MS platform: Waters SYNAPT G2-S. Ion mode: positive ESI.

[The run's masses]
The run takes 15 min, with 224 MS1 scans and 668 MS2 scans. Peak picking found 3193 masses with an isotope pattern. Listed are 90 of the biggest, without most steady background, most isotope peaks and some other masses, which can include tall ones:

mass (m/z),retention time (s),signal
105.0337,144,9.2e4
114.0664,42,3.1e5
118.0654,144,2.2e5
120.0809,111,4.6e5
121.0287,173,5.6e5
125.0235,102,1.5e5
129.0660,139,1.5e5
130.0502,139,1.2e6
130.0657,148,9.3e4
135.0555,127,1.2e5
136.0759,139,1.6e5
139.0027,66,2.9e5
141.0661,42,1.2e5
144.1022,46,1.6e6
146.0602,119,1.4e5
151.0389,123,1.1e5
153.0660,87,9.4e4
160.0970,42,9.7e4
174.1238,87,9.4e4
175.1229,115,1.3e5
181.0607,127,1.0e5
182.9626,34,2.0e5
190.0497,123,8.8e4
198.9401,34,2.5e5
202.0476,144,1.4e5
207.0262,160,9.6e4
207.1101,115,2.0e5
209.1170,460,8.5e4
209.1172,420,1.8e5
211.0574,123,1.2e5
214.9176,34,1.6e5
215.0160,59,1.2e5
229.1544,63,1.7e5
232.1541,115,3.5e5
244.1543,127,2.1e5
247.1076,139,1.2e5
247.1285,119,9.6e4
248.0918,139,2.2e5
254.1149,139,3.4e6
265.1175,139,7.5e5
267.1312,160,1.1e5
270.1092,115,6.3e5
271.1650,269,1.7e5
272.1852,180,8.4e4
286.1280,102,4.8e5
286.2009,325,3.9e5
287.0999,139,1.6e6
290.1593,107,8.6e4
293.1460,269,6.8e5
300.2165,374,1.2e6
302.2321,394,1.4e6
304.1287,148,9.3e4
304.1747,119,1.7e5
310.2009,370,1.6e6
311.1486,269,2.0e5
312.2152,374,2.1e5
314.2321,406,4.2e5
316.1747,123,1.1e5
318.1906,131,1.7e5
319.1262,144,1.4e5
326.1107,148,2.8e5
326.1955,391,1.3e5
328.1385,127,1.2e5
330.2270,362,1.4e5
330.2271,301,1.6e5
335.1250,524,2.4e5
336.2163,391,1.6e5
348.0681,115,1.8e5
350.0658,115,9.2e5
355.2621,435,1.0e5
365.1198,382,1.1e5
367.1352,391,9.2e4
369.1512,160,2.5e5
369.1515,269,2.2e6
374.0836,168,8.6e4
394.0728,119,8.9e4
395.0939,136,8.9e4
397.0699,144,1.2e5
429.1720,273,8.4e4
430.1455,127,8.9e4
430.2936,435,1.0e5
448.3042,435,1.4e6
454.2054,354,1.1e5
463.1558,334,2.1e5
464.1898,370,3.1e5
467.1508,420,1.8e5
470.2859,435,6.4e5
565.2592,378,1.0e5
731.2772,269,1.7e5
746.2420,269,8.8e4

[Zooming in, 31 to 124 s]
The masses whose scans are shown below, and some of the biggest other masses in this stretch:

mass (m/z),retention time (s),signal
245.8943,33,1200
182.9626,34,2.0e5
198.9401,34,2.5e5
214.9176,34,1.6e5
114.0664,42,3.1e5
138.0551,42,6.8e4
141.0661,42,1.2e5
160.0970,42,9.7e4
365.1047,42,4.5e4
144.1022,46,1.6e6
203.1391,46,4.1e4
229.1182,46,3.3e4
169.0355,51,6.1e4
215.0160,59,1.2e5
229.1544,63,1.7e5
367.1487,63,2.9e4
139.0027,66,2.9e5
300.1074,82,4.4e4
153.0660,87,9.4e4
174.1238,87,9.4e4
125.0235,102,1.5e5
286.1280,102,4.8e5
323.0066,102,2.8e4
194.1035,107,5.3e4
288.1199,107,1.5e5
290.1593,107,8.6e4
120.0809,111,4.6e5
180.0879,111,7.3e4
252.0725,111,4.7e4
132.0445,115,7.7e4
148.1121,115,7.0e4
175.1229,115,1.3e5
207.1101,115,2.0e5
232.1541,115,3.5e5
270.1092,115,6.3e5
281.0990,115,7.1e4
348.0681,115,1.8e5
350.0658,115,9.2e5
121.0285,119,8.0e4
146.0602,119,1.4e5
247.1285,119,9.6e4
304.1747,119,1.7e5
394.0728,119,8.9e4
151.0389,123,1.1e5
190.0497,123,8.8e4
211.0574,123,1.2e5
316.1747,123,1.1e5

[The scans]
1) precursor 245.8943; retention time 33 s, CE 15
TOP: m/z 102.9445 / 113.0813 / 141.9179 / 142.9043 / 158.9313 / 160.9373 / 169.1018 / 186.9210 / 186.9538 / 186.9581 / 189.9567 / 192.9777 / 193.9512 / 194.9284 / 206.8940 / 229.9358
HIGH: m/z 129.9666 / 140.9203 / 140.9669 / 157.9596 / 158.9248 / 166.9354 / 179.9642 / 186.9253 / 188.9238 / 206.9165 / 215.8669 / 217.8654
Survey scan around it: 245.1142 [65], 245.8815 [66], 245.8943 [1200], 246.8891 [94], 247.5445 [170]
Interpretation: Likely inorganic or metal-containing ion. A better scan would help confirm this.

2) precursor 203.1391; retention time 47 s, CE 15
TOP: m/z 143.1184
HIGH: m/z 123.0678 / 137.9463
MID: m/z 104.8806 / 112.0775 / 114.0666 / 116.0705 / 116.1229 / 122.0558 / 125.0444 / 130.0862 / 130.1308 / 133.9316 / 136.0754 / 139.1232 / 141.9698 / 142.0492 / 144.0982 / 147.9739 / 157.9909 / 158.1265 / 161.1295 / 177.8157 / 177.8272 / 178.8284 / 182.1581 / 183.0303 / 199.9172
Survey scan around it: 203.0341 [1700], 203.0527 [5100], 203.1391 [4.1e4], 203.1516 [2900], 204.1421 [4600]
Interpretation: Ion formula probably C9H19N2O3+. A better scan would help confirm this. Much of the strong signal is not assigned to this ion.

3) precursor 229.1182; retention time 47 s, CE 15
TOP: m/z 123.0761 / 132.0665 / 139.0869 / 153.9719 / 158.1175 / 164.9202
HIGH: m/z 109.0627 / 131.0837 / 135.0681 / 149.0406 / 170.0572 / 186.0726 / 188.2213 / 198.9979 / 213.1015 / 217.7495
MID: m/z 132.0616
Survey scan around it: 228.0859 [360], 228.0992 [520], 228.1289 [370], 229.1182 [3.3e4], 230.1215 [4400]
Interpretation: Ion formula probably C10H17N2O4+. A better scan would help confirm this.

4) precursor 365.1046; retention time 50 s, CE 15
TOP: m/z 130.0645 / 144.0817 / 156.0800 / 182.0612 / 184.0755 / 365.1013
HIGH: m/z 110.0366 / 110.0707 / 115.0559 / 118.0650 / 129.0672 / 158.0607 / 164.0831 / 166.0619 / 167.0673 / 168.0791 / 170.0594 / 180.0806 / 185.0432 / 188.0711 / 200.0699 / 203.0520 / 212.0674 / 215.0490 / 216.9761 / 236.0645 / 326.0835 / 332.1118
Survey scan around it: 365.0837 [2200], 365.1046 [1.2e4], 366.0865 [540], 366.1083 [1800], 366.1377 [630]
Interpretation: Losses from the precursor: C5H7NO3 to 236.0645, C6H10O5 to 203.0520, C6H12O6 to 185.0432. Small ions: 144.0817 C10H10N+, 118.0650 C8H8N+.

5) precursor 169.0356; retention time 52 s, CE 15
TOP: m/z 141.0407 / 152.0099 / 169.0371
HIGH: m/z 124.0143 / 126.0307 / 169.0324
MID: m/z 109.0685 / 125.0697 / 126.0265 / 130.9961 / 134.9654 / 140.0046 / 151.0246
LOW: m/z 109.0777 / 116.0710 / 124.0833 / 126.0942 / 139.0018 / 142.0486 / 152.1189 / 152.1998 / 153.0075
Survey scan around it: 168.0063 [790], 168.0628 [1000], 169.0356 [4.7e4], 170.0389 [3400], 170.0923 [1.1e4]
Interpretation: [M+H]+ of C5H4N4O3, probably Uric acid, O=c1[nH]c(=O)c2[nH]c(O)nc2[nH]1.
Chance of each structure for C5H4N4O3 [M+H]+: Uric acid, O=c1[nH]c(=O)c2[nH]c(O)nc2[nH]1: 84% | 3-hydroxy-7,9-dihydropurine-2,8-dione, O=c1[nH]c2cnc(=O)n(O)c2[nH]1: 4% | not listed: 12%
Peak assignments: 124.0143 C4H2N3O2+ loss of CH3NO | 126.0307 C4H4N3O2+ loss of HNCO | 141.0407 C4H5N4O2+ loss of CO | 151.0246 C5H3N4O2+ loss of H2O | 169.0371 C5H5N4O3+ (precursor)

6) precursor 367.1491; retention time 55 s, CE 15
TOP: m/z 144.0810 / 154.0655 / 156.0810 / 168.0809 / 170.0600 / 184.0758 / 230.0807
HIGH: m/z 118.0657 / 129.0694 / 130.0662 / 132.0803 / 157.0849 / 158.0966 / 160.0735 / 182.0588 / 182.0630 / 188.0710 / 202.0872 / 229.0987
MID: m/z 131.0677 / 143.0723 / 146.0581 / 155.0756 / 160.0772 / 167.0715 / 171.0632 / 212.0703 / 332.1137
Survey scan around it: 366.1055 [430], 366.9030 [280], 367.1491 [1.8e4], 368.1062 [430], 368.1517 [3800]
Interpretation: Possibly a dimer of the ion at 184.0758. Losses from the precursor: H2O + NH3 to 332.1137. Candidate ion formulas, none certain: C17H23N2O7+ 0.63. Top candidate: [M+H]+ of C17H22N2O7. If C17H23N2O7+: peaks explained: 332.1137 C17H18NO6+, 230.0807 C13H12NO3+, 229.0987 C13H13N2O2+, 202.0872 C12H12NO2+, 188.0710 C11H10NO2+, 184.0758 C12H10NO+, 182.0588 C12H8NO+, 170.0600 C11H8NO+, 168.0809 C12H10N+, 167.0715 C9H11O3+, 160.0772 C10H10NO+, 158.0966 C11H12N+, 156.0810 C11H10N+, 154.0655 C11H8N+, 144.0810 C10H10N+, 132.0803 C9H10N+, 130.0662 C9H8N+, 129.0694 C10H9+, 118.0657 C8H8N+. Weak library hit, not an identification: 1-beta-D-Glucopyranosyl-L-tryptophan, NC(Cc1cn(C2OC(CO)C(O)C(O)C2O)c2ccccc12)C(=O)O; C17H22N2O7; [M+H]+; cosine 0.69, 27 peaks.

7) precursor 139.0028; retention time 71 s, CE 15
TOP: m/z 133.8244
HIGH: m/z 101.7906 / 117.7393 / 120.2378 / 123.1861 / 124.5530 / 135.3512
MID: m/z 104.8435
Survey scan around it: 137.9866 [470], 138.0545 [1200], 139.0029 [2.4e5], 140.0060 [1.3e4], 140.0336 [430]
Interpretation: Ion formula C6H3O4+; adduct and structure open. This ion alone may not settle the call. Much of the strong signal is not assigned to this ion.

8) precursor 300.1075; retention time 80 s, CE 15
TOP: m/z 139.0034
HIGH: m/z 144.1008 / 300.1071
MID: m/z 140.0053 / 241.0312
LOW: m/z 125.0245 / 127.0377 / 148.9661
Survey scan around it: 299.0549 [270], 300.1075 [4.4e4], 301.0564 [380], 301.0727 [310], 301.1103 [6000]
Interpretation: Ion formula probably C13H18NO7+.
Peak assignments: 125.0245 C6H5O3+ | 144.1008 C7H14NO2+ | 300.1071 C13H18NO7+ (precursor)

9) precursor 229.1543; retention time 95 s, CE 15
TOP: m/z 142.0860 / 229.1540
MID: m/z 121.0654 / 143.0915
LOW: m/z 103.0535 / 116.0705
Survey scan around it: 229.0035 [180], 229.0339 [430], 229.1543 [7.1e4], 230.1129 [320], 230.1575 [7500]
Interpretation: Tentatively Tmap, CC(C(=O)N1CCCC1C(=O)[O-])[N+](C)(C)C (C11H20N2O3, [M+H]+).
Chance of each structure for C11H20N2O3 [M+H]+: Tmap, CC(C(=O)N1CCCC1C(=O)[O-])[N+](C)(C)C: 69% | not listed: 31%
Peak assignments: 103.0535 C8H7+ | 116.0705 C5H10NO2+ | 121.0654 C8H9O+ | 142.0860 C7H12NO2+ loss of C4H9NO | 229.1540 C11H21N2O3+ (precursor)

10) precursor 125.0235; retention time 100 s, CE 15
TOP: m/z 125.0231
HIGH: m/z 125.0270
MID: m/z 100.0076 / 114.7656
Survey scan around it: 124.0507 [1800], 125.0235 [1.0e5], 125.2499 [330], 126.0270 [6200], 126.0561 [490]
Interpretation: Ion formula probably C6H5O3+. May be an in-source fragment.

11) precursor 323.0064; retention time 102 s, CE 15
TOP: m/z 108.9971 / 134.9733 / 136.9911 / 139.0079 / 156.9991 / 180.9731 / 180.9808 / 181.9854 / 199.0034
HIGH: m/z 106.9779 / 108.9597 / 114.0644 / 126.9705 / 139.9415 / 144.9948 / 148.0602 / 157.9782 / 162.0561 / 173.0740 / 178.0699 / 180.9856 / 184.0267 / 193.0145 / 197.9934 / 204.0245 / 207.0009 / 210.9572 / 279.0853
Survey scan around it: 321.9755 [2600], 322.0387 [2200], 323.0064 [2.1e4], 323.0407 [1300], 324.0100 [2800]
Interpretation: Candidate ion formulas, none certain: C7H13N2NaO7PS+ 0.21.

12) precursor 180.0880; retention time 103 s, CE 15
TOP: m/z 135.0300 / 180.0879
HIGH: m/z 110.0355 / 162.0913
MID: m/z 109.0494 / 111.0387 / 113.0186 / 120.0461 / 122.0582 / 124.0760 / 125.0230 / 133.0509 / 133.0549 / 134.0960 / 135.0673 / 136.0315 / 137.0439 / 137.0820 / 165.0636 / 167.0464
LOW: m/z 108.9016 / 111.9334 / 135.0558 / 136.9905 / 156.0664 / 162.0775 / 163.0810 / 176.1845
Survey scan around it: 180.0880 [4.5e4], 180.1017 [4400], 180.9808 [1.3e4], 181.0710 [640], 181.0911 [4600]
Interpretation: Ion formula probably C7H10N5O+.
Chance of each structure for C7H9N5O [M+H]+: CN(C)c1nc2nc[nH]c2c(=O)[nH]1: 18% | 6-(dimethylamino)-3,7-dihydropurin-2-one, CN(C)c1nc(=O)[nH]c2nc[nH]c12: 3% | N2-Ethyl-guanine, CCNc1nc2nc[nH]c2c(=O)[nH]1: 3% | not listed: 76%
Peak assignments: 110.0355 C4H4N3O+ loss of C3H6N2 | 133.0509 C6H5N4+ loss of CH5NO | 135.0300 C5H3N4O+ loss of C2H7N | 135.0673 C6H7N4+ loss of CH3NO | 137.0820 C6H9N4+ loss of HNCO | 162.0775 C7H8N5+ loss of H2O | 180.0879 C7H10N5O+ (precursor)

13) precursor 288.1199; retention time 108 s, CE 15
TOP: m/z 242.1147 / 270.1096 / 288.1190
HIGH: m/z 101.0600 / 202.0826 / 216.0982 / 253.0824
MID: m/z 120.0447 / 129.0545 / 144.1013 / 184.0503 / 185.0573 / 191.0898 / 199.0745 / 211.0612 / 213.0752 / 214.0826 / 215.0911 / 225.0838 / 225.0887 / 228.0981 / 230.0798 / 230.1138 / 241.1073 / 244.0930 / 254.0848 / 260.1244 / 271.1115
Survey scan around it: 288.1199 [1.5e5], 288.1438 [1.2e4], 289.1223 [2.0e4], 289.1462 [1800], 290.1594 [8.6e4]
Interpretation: Ion formula probably C12H14N7O2+. This ion alone may not settle the call.
Peak assignments: 101.0600 C5H9O2+ | 120.0447 C7H6NO+ | 184.0503 C10H6N3O+ | 185.0573 C8H5N6+ | 202.0826 C8H8N7+ loss of C4H6O2 | 211.0612 C11H7N4O+ loss of CH7N3O | 214.0826 C9H8N7+ loss of C3H6O2 | 216.0982 C9H10N7+ loss of C3H4O2 | 225.0887 C11H9N6+ loss of CH5NO2 | 228.0981 C10H10N7+ loss of C2H4O2 | 230.0798 C9H8N7O+ loss of C3H6O | 230.1138 C10H12N7+ loss of C2H2O2 | 242.1147 C11H12N7+ loss of CH2O2 | 244.0930 C10H10N7O+ loss of C2H4O | 253.0824 C12H9N6O+ loss of H2O + NH3 | 260.1244 C11H14N7O+ loss of CO | 270.1096 C12H12N7O+ loss of H2O | 288.1190 C12H14N7O2+ (precursor)

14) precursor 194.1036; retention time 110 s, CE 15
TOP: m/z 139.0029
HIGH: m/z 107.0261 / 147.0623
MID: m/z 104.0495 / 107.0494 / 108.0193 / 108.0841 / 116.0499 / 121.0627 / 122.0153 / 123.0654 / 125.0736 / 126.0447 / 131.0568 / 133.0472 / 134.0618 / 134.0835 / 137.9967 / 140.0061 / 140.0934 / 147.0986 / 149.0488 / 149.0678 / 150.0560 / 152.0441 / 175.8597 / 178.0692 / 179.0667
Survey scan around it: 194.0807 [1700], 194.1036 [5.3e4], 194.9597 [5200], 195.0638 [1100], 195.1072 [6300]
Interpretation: Ion formula probably C8H12N5O+. A better scan would help confirm this. Much of the strong signal is not assigned to this ion.

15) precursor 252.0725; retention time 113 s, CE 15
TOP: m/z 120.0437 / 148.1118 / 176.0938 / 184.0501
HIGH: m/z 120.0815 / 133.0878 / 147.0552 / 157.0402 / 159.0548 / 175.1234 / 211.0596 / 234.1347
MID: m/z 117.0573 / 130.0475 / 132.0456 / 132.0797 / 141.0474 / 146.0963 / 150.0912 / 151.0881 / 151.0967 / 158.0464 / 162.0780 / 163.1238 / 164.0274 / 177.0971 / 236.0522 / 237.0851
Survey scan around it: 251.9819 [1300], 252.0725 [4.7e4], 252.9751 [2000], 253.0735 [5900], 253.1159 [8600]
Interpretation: Ion formula probably C9H10N5O4+. A better scan would help confirm this. Much of the strong signal is not assigned to this ion.

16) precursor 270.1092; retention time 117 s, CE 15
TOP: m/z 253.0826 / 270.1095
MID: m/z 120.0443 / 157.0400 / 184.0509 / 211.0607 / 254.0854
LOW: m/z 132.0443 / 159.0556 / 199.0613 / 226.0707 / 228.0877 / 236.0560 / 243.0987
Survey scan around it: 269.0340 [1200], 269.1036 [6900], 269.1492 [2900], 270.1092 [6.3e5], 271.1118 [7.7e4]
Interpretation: Tentatively 4-(2,4,7-triaminopteridin-6-yl)phenol, Nc1nc(N)c2nc(-c3ccc(O)cc3)c(N)nc2n1 (C12H11N7O, [M+H]+). Likely class: Pteridines and derivatives.
Chance of each structure for C12H11N7O [M+H]+: 4-(2,4,7-triaminopteridin-6-yl)phenol, Nc1nc(N)c2nc(-c3ccc(O)cc3)c(N)nc2n1: 53% | Nc1nc(N)c2nc(-c3cccc(O)c3)c(N)nc2n1 (in silico): 3% | not listed: 44%
Peak assignments: 120.0443 C7H6NO+ | 132.0443 C8H6NO+ | 157.0400 C9H5N2O+ | 159.0556 C9H7N2O+ | 184.0509 C10H6N3O+ loss of C2H6N4 | 199.0613 C10H7N4O+ loss of C2H5N3 | 211.0607 C11H7N4O+ loss of CH5N3 | 226.0707 C11H8N5O+ loss of CH4N2 | 228.0877 C11H10N5O+ loss of CH2N2 | 243.0987 C11H11N6O+ loss of HCN | 253.0826 C12H9N6O+ loss of NH3 | 270.1095 C12H12N7O+ (precursor)

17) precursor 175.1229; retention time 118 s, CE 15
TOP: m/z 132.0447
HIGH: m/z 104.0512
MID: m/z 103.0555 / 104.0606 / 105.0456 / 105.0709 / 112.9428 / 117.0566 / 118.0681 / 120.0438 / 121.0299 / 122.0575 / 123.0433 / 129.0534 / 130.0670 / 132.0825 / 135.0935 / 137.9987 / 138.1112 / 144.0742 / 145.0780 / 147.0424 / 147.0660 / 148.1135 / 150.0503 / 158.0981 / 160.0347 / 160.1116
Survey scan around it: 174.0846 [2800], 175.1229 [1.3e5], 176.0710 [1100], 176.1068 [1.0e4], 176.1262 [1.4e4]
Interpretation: Ion formula probably C11H15N2+. Much of the strong signal is not assigned to this ion.

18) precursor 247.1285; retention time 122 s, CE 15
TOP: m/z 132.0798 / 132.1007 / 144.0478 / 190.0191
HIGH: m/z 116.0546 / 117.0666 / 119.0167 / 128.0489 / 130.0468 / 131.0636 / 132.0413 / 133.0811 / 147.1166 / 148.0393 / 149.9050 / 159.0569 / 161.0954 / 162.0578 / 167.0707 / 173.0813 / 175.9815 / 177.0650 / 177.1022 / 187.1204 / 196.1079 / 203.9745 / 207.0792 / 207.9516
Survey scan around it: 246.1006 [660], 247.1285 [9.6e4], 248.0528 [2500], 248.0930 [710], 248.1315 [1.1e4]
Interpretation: Ion formula probably C10H19N2O5+. A better scan would help confirm this. Much of the strong signal is not assigned to this ion.

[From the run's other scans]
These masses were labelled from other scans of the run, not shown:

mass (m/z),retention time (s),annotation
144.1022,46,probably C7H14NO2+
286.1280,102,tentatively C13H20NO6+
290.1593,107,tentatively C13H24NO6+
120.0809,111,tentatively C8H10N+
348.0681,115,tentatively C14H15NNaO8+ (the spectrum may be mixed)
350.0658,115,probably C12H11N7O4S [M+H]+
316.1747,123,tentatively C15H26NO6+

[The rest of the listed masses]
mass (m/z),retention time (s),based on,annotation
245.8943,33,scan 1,probably an inorganic or metal-containing ion
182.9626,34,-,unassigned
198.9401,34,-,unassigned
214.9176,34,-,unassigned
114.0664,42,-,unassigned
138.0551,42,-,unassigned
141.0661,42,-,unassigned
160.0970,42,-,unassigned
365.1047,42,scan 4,unassigned
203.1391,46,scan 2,tentatively C9H19N2O3+ (the spectrum may be mixed)
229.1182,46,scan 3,tentatively C10H17N2O4+
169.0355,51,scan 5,"likely Uric acid, C5H4N4O3 [M+H]+"
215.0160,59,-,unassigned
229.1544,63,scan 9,"tentatively Tmap, C11H20N2O3 [M+H]+"
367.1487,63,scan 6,unassigned
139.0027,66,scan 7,probably C6H3O4+ (the spectrum may be mixed)
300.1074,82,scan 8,tentatively C13H18NO7+
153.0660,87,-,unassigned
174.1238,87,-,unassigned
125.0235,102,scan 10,tentatively C6H5O3+
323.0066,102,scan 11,unassigned
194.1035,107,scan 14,tentatively C8H12N5O+ (the spectrum may be mixed)
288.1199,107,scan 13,tentatively C12H14N7O2+
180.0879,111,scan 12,tentatively C7H10N5O+
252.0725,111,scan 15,tentatively C9H10N5O4+ (the spectrum may be mixed)
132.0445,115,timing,probably an in-source fragment of the molecule that gives 252.0725 (tentatively C9H10N5O4+)
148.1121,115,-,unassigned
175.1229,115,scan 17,tentatively C11H15N2+ (the spectrum may be mixed)
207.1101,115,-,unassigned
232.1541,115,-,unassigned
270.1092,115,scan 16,"tentatively 4-(2,4,7-triaminopteridin-6-yl)phenol, C12H11N7O [M+H]+"
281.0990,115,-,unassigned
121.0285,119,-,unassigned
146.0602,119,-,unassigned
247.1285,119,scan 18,tentatively C10H19N2O5+ (the spectrum may be mixed)
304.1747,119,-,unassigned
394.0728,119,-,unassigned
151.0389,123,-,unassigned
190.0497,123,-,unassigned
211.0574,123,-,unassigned